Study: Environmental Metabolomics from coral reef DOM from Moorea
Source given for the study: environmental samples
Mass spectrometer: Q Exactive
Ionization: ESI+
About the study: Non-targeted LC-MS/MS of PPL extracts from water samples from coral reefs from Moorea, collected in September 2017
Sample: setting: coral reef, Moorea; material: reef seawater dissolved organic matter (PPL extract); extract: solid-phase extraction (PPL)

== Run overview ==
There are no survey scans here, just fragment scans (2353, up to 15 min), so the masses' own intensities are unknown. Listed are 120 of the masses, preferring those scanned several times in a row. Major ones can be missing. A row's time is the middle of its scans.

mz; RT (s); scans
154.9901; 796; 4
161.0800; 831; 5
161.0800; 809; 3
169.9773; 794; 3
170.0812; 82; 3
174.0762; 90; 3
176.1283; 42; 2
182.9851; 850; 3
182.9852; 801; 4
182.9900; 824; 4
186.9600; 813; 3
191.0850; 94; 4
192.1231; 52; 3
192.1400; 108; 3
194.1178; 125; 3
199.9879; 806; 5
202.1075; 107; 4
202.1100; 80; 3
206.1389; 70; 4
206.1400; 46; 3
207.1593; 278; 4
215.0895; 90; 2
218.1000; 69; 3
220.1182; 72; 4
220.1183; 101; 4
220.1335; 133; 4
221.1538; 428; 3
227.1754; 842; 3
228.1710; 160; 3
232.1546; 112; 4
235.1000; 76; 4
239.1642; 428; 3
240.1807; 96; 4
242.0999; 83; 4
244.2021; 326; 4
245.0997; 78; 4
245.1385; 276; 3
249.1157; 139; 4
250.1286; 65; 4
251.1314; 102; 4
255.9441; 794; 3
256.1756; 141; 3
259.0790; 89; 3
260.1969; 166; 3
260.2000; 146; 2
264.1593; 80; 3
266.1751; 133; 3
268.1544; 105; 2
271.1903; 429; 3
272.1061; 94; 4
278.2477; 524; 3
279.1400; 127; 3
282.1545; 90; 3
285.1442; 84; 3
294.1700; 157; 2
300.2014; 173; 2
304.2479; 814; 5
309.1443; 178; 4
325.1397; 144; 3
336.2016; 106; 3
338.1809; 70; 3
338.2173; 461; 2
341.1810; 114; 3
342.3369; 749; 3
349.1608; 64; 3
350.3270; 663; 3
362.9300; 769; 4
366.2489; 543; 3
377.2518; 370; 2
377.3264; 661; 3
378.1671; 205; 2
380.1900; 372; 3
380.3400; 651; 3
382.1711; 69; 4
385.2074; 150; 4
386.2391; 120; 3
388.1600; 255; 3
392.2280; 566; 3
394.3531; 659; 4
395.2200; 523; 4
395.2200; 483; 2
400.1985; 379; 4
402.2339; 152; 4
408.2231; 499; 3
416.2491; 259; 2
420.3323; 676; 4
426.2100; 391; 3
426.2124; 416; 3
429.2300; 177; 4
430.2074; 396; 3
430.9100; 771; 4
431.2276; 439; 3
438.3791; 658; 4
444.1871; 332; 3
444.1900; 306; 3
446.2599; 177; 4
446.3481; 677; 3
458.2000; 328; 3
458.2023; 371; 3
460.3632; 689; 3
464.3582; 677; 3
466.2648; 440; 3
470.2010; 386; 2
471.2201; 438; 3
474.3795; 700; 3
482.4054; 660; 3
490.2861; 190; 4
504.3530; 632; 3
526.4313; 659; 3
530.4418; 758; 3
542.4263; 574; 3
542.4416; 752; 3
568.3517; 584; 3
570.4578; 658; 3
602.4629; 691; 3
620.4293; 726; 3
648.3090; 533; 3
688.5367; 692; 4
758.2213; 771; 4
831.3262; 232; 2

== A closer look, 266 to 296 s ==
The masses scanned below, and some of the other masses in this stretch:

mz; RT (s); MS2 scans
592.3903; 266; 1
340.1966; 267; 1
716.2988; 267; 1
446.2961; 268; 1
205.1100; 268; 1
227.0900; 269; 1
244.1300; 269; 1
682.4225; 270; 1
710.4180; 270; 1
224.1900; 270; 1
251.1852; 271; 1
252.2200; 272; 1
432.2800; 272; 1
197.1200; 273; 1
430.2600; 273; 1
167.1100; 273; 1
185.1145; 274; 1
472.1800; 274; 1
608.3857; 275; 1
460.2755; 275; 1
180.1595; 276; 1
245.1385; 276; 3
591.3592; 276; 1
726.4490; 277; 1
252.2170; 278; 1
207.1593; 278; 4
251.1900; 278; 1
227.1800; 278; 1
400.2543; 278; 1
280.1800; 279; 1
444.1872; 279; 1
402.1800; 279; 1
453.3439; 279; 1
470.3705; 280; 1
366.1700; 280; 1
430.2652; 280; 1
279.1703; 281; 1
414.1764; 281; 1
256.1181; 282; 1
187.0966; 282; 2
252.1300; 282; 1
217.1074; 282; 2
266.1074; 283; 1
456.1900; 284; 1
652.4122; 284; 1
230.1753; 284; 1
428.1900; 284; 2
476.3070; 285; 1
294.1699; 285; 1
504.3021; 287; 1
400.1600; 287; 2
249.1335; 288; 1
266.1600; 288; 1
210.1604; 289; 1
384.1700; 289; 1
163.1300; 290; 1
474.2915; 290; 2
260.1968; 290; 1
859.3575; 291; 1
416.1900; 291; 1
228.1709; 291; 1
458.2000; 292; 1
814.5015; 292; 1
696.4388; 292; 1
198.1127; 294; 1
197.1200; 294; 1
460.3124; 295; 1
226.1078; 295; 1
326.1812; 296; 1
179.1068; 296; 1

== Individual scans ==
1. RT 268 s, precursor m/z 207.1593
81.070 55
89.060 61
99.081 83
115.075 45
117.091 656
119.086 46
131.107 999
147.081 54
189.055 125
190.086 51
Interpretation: Likely formula C10H22O4 ([M+H]+, ion C10H23O4+). Estimated probability 0.95. Class: Organooxygen compounds.
Annotated peaks: 81.070 = C6H9+; 89.060 = C4H9O2+; 99.081 = C6H11O+; 117.091 = C6H13O2+ loss of C4H10O2; 119.086 = C9H11+; 131.107 = C7H15O2+ loss of C3H8O2

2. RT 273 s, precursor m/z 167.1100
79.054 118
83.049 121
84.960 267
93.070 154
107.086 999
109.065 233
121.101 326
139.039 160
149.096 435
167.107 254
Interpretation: Formula: undetermined. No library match.

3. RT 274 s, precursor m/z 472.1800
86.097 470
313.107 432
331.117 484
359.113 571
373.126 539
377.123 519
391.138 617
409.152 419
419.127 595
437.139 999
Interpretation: The ion is C21H30NO11+. Estimated probability 1.00.
Annotated peaks: 313.107 = C18H17O5+; 331.117 = C18H19O6+; 359.113 = C19H19O7+; 377.123 = C19H21O8+; 391.138 = C20H23O8+

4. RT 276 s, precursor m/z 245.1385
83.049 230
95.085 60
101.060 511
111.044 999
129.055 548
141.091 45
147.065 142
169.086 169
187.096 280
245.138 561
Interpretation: The ion is C12H21O5+. Estimated probability 0.99.
Annotated peaks: 83.049 = C5H7O+; 95.085 = C7H11+; 101.060 = C5H9O2+; 111.044 = C6H7O2+; 129.055 = C6H9O3+; 141.091 = C8H13O2+; 147.065 = C6H11O4+ loss of C6H10O; 169.086 = C9H13O3+ loss of C3H8O2; 187.096 = C9H15O4+ loss of C3H6O; 245.138 = C12H21O5+ (precursor)

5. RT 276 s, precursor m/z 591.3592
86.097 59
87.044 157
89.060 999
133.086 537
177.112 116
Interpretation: Tentative: HO-PEG13-OH (C26H54O14, [M+H]+), O(CCO)CCOCCOCCOCCOCCOCCOCCOCCOCCOCCOCCOCCO, or a close isomer.
Annotated peaks: 87.044 = C4H7O2+; 89.060 = C4H9O2+; 133.086 = C6H13O3+; 177.112 = C8H17O4+

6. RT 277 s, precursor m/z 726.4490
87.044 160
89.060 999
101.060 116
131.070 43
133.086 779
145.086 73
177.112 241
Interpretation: Likely formula C31H64O17 ([M+NH4]+, ion C31H68NO17+). Estimated probability 0.81. Class: Glycerolipids.
Annotated peaks: 87.044 = C4H7O2+; 89.060 = C4H9O2+; 101.060 = C5H9O2+; 131.070 = C6H11O3+; 133.086 = C6H13O3+; 145.086 = C7H13O3+; 177.112 = C8H17O4+
Possible structures for C31H64O17 [M+NH4]+ (probability): OCCOCCOCCOCCOCCOCCOCCOCC(O)COCCOCCOCCOCCOCCOCCOCCO (in silico) 7%; OCCOCCOCCOCCOCCOCCOCCOCCOCC(O)COCCOCCOCCOCCOCCOCCO (in silico) 3%; something else 90%

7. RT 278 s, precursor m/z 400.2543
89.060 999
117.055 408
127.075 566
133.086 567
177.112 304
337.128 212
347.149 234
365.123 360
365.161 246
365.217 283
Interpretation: Likely formula C17H34O9 ([M+NH4]+, ion C17H38NO9+). This scan alone may not settle the call. Estimated probability 0.88.
Annotated peaks: 89.060 = C4H9O2+; 117.055 = C5H9O3+; 127.075 = C7H11O2+; 133.086 = C6H13O3+; 177.112 = C8H17O4+; 365.217 = C17H33O8+ loss of H2O + NH3

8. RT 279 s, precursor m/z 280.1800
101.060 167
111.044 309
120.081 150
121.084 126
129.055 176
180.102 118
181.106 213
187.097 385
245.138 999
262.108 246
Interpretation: By mass alone: 120.081 C8H10N+, 101.060 C5H9O2+. Commonly read as 120.081 (phenylalanine immonium), though other structures fit. Formula: undetermined. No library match.

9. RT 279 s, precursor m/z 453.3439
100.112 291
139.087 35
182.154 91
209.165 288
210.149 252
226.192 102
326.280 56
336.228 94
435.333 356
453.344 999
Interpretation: The ion is C24H45N4O4+. Estimated probability 1.00. Class: Lactams.
Annotated peaks: 100.112 = C6H14N+; 139.087 = C7H11N2O+; 182.154 = C11H20NO+; 209.165 = C12H21N2O+; 210.149 = C12H20NO2+; 226.192 = C12H24N3O+; 326.280 = C18H36N3O2+; 336.228 = C18H30N3O3+; 435.333 = C24H43N4O3+ loss of H2O; 453.344 = C24H45N4O4+ (precursor)

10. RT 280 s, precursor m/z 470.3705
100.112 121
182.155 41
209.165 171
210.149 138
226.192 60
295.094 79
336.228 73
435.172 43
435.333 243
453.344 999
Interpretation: [M+NH4]+ of C24H44N4O4; best candidate, uncertain: O=C1CCCCC(=O)NCCCCCCNC(=O)CCCCC(=O)NCCCCCCN1. Estimated probability 0.65. Class: Lactams.
Annotated peaks: 100.112 = C6H14N+; 182.155 = C11H20NO+; 209.165 = C12H21N2O+; 210.149 = C12H20NO2+; 226.192 = C12H24N3O+; 435.333 = C24H43N4O3+ loss of H2O + NH3; 453.344 = C24H45N4O4+ loss of NH3
Possible structures for C24H44N4O4 [M+NH4]+ (probability): O=C1CCCCC(=O)NCCCCCCNC(=O)CCCCC(=O)NCCCCCCN1 65%; something else 35%

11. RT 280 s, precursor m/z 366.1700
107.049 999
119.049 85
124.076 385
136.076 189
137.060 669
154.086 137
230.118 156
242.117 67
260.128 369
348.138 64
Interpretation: The ion is C22H24NO4+. Estimated probability 0.98.
Annotated peaks: 107.049 = C7H7O+; 119.049 = C8H7O+; 124.076 = C7H10NO+; 136.076 = C8H10NO+; 137.060 = C8H9O2+; 154.086 = C8H12NO2+; 230.118 = C14H16NO2+; 242.117 = C15H16NO2+; 260.128 = C15H18NO3+

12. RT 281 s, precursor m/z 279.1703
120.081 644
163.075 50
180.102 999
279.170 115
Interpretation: Likely formula C15H22N2O3 ([M+H]+, ion C15H23N2O3+). Estimated probability 0.95. Class: Carboxylic acids and derivatives.
Annotated peaks: 120.081 = C8H10N+; 163.075 = C10H11O2+; 180.102 = C10H14NO2+ loss of C5H9NO; 279.170 = C15H23N2O3+ (precursor)

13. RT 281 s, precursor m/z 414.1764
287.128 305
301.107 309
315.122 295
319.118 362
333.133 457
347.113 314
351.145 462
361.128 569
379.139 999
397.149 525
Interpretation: Likely formula C19H24O9 ([M+NH4]+, ion C19H28NO9+). Estimated probability 0.98.
Annotated peaks: 287.128 = C17H19O4+; 301.107 = C17H17O5+; 315.122 = C18H19O5+; 319.118 = C17H19O6+; 333.133 = C18H21O6+; 347.113 = C18H19O7+; 351.145 = C18H23O7+ loss of CH5NO2; 361.128 = C19H21O7+ loss of 2 H2O + NH3; 379.139 = C19H23O8+ loss of H2O + NH3; 397.149 = C19H25O9+ loss of NH3

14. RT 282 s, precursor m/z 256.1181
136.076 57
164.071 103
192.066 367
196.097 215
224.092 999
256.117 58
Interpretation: The ion is C12H18NO5+. Estimated probability 1.00.
Annotated peaks: 136.076 = C8H10NO+; 164.071 = C9H10NO2+ loss of C3H8O3; 192.066 = C10H10NO3+; 196.097 = C10H14NO3+ loss of C2H4O2; 224.092 = C11H14NO4+ loss of CH4O; 256.117 = C12H18NO5+ (precursor)

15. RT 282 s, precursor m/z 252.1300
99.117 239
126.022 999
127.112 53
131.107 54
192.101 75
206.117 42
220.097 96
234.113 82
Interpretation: By mass alone: 131.107 C7H15O2+, 99.117 C7H15+. Formula: undetermined. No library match.

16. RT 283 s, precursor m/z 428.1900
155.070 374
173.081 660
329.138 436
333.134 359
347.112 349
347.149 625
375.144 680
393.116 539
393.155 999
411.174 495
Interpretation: Likely formula C20H26O9 ([M+NH4]+, ion C20H30NO9+). Estimated probability 0.93.
Annotated peaks: 155.070 = C8H11O3+; 173.081 = C8H13O4+; 329.138 = C19H21O5+; 333.134 = C18H21O6+; 347.112 = C18H19O7+; 347.149 = C19H23O6+; 375.144 = C20H23O7+ loss of 2 H2O + NH3; 393.155 = C20H25O8+ loss of H2O + NH3

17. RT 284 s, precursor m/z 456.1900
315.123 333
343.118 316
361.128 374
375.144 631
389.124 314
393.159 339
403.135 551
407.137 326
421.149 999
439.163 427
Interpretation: Precursor loses NH3 to 439.163. Formula: undetermined. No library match.

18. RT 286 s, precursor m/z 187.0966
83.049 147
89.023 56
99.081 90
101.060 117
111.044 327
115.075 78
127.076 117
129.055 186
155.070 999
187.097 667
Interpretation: The ion is C9H15O4+. Estimated probability 0.99.
Annotated peaks: 83.049 = C5H7O+; 89.023 = C3H5O3+ loss of C6H10O; 99.081 = C6H11O+ loss of C3H4O3; 101.060 = C5H9O2+ loss of C4H6O2; 111.044 = C6H7O2+ loss of C3H8O2; 115.075 = C6H11O2+ loss of C3H4O2; 127.076 = C7H11O2+ loss of C2H4O2; 129.055 = C6H9O3+ loss of C3H6O; 155.070 = C8H11O3+ loss of CH4O; 187.097 = C9H15O4+ (precursor)

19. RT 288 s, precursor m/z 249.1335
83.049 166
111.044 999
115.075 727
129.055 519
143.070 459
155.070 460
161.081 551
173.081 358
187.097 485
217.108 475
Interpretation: Likely formula C11H20O6 ([M+H]+, ion C11H21O6+). Estimated probability 0.99.
Annotated peaks: 83.049 = C5H7O+; 111.044 = C6H7O2+; 115.075 = C6H11O2+; 129.055 = C6H9O3+; 143.070 = C7H11O3+; 155.070 = C8H11O3+; 161.081 = C7H13O4+ loss of C4H8O2; 173.081 = C8H13O4+ loss of C3H8O2; 187.097 = C9H15O4+ loss of C2H6O2; 217.108 = C10H17O5+ loss of CH4O
Possible structures for C11H20O6 [M+H]+ (probability): 6-O-[2-(2-hydroxyethoxy)ethyl] 1-O-methyl hexanedioate, COC(=O)CCCCC(=O)OCCOCCO (in silico) 13%; O=C(O)CCCCCC(=O)OCCOCCO (in silico) 4%; something else 83%

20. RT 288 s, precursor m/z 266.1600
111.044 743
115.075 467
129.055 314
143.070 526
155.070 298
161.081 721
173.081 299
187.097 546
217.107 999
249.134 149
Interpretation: Appears at about the same time as scan 19, and together they fit one molecule, C11H20O6, as [M+H]+ there and [M+NH4]+ here. That would make the ion C11H24NO6+.
Annotated peaks: 111.044 = C6H7O2+; 115.075 = C6H11O2+; 129.055 = C6H9O3+; 143.070 = C7H11O3+; 155.070 = C8H11O3+; 161.081 = C7H13O4+; 173.081 = C8H13O4+; 187.097 = C9H15O4+; 217.107 = C10H17O5+; 249.134 = C11H21O6+ loss of NH3

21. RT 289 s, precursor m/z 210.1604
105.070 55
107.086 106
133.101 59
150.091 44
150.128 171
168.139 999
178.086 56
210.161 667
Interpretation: Likely formula C11H19N3O ([M+H]+, ion C11H20N3O+). Estimated probability 0.89.
Annotated peaks: 105.070 = C8H9+; 107.086 = C8H11+; 133.101 = C10H13+ loss of CH7N3O; 150.091 = C9H12NO+ loss of C2H8N2; 150.128 = C10H16N+ loss of CH4N2O; 168.139 = C10H18NO+ loss of CH2N2; 210.161 = C11H20N3O+ (precursor)

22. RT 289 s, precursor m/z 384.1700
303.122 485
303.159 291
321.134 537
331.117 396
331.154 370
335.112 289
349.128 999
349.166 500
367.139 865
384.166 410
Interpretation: Likely metal adduct ion. Estimated probability 0.78.

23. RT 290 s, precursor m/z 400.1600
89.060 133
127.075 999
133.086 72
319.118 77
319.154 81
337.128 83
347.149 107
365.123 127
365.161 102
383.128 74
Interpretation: Likely formula C18H22O9 ([M+NH4]+, ion C18H26NO9+). Estimated probability 0.97.
Annotated peaks: 89.060 = C4H9O2+; 127.075 = C7H11O2+; 133.086 = C6H13O3+; 319.118 = C17H19O6+; 337.128 = C17H21O7+ loss of CH5NO2; 365.123 = C18H21O8+ loss of H2O + NH3

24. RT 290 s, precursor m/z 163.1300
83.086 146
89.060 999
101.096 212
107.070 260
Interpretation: By mass alone: 89.060 C4H9O2+. Commonly read as 89.060 (polyethylene glycol unit), though other structures fit. Formula: undetermined. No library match.

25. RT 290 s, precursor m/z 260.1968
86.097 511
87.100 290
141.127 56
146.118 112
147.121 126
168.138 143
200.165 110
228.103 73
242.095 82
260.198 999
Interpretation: By mass alone: 168.138 C10H18NO+, 146.118 C7H16NO2+, 141.127 C9H17O+, 86.097 C5H12N+. Commonly read as 86.097 (leucine or isoleucine immonium), though other structures fit. Formula: undetermined. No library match.

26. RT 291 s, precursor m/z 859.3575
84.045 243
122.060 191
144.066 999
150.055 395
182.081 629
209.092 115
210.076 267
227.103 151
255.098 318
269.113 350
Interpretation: Ion formula probably C36H55N6O18+. Estimated probability 0.65.
Annotated peaks: 84.045 = C4H6NO+; 122.060 = C7H8NO+; 144.066 = C6H10NO3+; 150.055 = C8H8NO2+; 182.081 = C9H12NO3+; 209.092 = C10H13N2O3+; 210.076 = C10H12NO4+; 227.103 = C10H15N2O4+; 255.098 = C11H15N2O5+; 269.113 = C12H17N2O5+

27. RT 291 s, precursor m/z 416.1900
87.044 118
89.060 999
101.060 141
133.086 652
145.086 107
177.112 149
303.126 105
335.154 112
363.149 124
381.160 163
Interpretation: Likely formula C19H26O9 ([M+NH4]+, ion C19H30NO9+). Estimated probability 0.92.
Annotated peaks: 87.044 = C4H7O2+; 89.060 = C4H9O2+; 101.060 = C5H9O2+; 133.086 = C6H13O3+; 145.086 = C7H13O3+; 177.112 = C8H17O4+

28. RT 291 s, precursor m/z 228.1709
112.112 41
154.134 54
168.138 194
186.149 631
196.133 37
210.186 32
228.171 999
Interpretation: Likely formula C11H21N3O2 ([M+H]+, ion C11H22N3O2+). Estimated probability 0.82.
Annotated peaks: 112.112 = C7H14N+; 154.134 = C8H16N3+ loss of C3H6O2; 168.138 = C10H18NO+ loss of CH4N2O; 186.149 = C10H20NO2+ loss of CH2N2; 228.171 = C11H22N3O2+ (precursor)

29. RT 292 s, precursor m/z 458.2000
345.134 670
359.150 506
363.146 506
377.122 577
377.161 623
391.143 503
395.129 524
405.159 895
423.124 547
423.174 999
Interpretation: The ion is C21H32NO10+.

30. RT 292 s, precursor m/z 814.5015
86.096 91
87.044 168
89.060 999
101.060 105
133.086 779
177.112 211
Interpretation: Likely formula C35H72O19 ([M+NH4]+, ion C35H76NO19+). Estimated probability 0.89.
Annotated peaks: 87.044 = C4H7O2+; 89.060 = C4H9O2+; 101.060 = C5H9O2+; 133.086 = C6H13O3+; 177.112 = C8H17O4+
Possible structures for C35H72O19 [M+NH4]+ (probability): OCCOCCOCCOCCOCCOCCOCCOCCOCCOCCOCCOCCOCCOCCOCCOCCOCC(O)CO (in silico) 8%; OCCOCCOCCOCCOCC(COCCOCCOCCO)(COCCOCCOCCOCCO)COCCOCCOCCOCCO 5%; something else 87%

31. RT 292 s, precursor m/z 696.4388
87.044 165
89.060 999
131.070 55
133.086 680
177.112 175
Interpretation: [M+NH4]+ of C30H62O16, probably HO-PEG15-OH, OCCOCCOCCOCCOCCOCCOCCOCCOCCOCCOCCOCCOCCOCCOCCO. Estimated probability 0.89. Class: Organooxygen compounds.
Annotated peaks: 87.044 = C4H7O2+; 89.060 = C4H9O2+ (piece *CCOCCO); 131.070 = C6H11O3+; 133.086 = C6H13O3+ (piece *CCOCCOCCO); 177.112 = C8H17O4+ (piece *CCOCCOCCOCCO)
Possible structures for C30H62O16 [M+NH4]+ (probability): HO-PEG15-OH, OCCOCCOCCOCCOCCOCCOCCOCCOCCOCCOCCOCCOCCOCCOCCO 89%; something else 11%

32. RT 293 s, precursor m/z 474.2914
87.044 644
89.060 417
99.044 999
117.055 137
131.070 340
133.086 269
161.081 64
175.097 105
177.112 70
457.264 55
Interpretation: Likely formula C20H40O11 ([M+NH4]+, ion C20H44NO11+). Estimated probability 0.98.
Annotated peaks: 87.044 = C4H7O2+; 89.060 = C4H9O2+; 99.044 = C5H7O2+; 117.055 = C5H9O3+; 131.070 = C6H11O3+; 133.086 = C6H13O3+; 161.081 = C7H13O4+; 175.097 = C8H15O4+; 177.112 = C8H17O4+; 457.264 = C20H41O11+ loss of NH3
Possible structures for C20H40O11 [M+NH4]+ (probability): COC(=O)CCOCCOCCOCCOCCOCCOCCOCCOCCO 45%; something else 55%

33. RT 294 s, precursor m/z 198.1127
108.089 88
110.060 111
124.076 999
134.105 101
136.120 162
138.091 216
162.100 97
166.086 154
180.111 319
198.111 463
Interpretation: The ion is C10H16NO3+. Estimated probability 0.99.
Annotated peaks: 110.060 = C6H8NO+ loss of C4H8O2; 124.076 = C7H10NO+ loss of C3H6O2; 138.091 = C8H12NO+ loss of C2H4O2; 166.086 = C9H12NO2+ loss of CH4O; 198.111 = C10H16NO3+ (precursor)

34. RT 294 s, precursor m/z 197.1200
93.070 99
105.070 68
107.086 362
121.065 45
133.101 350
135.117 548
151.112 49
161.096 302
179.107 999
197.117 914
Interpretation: Likely formula C11H16O3 ([M+H]+, ion C11H17O3+). Estimated probability 0.86.
Annotated peaks: 93.070 = C7H9+; 105.070 = C8H9+ loss of C3H8O3; 107.086 = C8H11+ loss of C3H6O3; 121.065 = C8H9O+ loss of C3H8O2; 133.101 = C10H13+ loss of CH2O2 + H2O; 135.117 = C10H15+ loss of CH2O3; 151.112 = C10H15O+ loss of CH2O2; 161.096 = C11H13O+ loss of 2 H2O; 179.107 = C11H15O2+ loss of H2O; 197.117 = C11H17O3+ (precursor)
Possible structures for C11H16O3 [M+H]+ (probability): Loliolide, CC1(C)CC(O)CC2(C)OC(=O)C=C12 29%; something else 71%

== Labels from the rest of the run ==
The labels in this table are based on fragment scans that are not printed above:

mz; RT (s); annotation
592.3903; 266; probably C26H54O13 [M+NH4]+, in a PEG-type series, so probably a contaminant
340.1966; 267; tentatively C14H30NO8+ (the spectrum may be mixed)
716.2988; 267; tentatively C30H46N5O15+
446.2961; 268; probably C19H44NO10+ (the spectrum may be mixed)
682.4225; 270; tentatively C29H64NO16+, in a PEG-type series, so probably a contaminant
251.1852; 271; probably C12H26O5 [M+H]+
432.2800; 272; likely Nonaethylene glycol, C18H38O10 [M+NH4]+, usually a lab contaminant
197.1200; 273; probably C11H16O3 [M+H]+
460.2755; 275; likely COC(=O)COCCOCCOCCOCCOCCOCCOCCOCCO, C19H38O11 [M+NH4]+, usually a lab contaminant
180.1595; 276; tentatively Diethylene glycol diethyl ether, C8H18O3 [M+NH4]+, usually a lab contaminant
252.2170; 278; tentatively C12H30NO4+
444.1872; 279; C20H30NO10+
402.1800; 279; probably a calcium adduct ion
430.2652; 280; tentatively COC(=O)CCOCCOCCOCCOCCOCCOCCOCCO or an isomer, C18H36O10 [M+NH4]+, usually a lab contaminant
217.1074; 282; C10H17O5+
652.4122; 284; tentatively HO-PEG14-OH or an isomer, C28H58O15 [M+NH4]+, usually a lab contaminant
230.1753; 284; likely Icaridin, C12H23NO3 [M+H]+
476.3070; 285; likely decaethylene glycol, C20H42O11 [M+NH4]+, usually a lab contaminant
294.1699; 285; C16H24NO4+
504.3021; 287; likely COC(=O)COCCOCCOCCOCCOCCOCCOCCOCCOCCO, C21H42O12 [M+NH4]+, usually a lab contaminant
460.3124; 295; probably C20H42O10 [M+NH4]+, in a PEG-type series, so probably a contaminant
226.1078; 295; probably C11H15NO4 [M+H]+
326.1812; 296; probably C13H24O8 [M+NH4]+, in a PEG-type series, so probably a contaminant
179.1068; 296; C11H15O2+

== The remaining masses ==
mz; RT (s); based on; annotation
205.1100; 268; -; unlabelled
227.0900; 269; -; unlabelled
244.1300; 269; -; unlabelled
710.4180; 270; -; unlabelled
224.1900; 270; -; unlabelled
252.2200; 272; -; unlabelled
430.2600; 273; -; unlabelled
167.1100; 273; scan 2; unlabelled
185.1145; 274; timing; probably [M+Na]+ of the molecule that gives 180.1595 (tentatively Diethylene glycol diethyl ether), usually a lab contaminant
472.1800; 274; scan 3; C21H30NO11+
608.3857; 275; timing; probably [M+NH4]+ of the molecule that gives 591.3592 (tentatively HO-PEG13-OH or an isomer), usually a lab contaminant
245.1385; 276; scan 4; C12H21O5+
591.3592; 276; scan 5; tentatively HO-PEG13-OH or an isomer, C26H54O14 [M+H]+, usually a lab contaminant
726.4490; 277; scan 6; probably C31H64O17 [M+NH4]+, in a PEG-type series, so probably a contaminant
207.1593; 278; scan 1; probably C10H22O4 [M+H]+
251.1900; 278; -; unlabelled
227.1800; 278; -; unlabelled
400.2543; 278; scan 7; probably C17H34O9 [M+NH4]+
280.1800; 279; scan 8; unlabelled
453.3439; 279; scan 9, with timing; probably [M+H]+ of the molecule that gives 470.3705 (tentatively O=C1CCCCC(=O)NCCCCCCNC(=O)CCCCC(=O)NCCCCCCN1), usually a lab contaminant
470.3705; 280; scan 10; tentatively O=C1CCCCC(=O)NCCCCCCNC(=O)CCCCC(=O)NCCCCCCN1, C24H44N4O4 [M+NH4]+, usually a lab contaminant
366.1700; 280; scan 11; C22H24NO4+
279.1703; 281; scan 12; probably C15H22N2O3 [M+H]+
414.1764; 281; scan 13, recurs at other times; probably C19H24O9 [M+NH4]+ (perhaps background, or a peak's tail)
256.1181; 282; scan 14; C12H18NO5+
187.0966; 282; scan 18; C9H15O4+
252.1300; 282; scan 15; unlabelled
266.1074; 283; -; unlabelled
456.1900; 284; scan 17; unlabelled
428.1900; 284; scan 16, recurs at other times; probably C20H26O9 [M+NH4]+ (perhaps background, or a peak's tail)
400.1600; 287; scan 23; probably C18H22O9 [M+NH4]+
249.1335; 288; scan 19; probably C11H20O6 [M+H]+
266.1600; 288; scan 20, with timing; probably [M+NH4]+ of the molecule that gives 249.1335 (C11H20O6)
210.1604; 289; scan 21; probably C11H19N3O [M+H]+
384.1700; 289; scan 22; probably a metal adduct ion
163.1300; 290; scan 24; unlabelled
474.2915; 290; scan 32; probably C20H40O11 [M+NH4]+, in a PEG-type series, so probably a contaminant
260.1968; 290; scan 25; unlabelled
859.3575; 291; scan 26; tentatively C36H55N6O18+
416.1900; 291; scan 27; probably C19H26O9 [M+NH4]+
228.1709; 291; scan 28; probably C11H21N3O2 [M+H]+
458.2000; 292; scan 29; probably C21H32NO10+
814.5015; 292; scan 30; probably C35H72O19 [M+NH4]+
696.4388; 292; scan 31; likely HO-PEG15-OH, C30H62O16 [M+NH4]+, usually a lab contaminant
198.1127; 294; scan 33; C10H16NO3+
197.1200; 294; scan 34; probably C11H16O3 [M+H]+

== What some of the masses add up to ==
- At 276 s, 2 masses probably come from one molecule, tentatively Diethylene glycol diethyl ether (C8H18O3), usually a lab contaminant: 180.1595 [M+NH4]+ and 185.1145 [M+Na]+.
- At 276 s, 2 masses probably come from one molecule, tentatively HO-PEG13-OH or an isomer (C26H54O14), usually a lab contaminant: 591.3592 [M+H]+ and 608.3857 [M+NH4]+.
- At 280 s, 2 masses probably come from one molecule, tentatively O=C1CCCCC(=O)NCCCCCCNC(=O)CCCCC(=O)NCCCCCCN1 (C24H44N4O4), usually a lab contaminant: 470.3705 [M+NH4]+ and 453.3439 [M+H]+.
- At 288 s, 2 masses probably come from one molecule, C11H20O6: 249.1335 [M+H]+ and 266.1600 [M+NH4]+.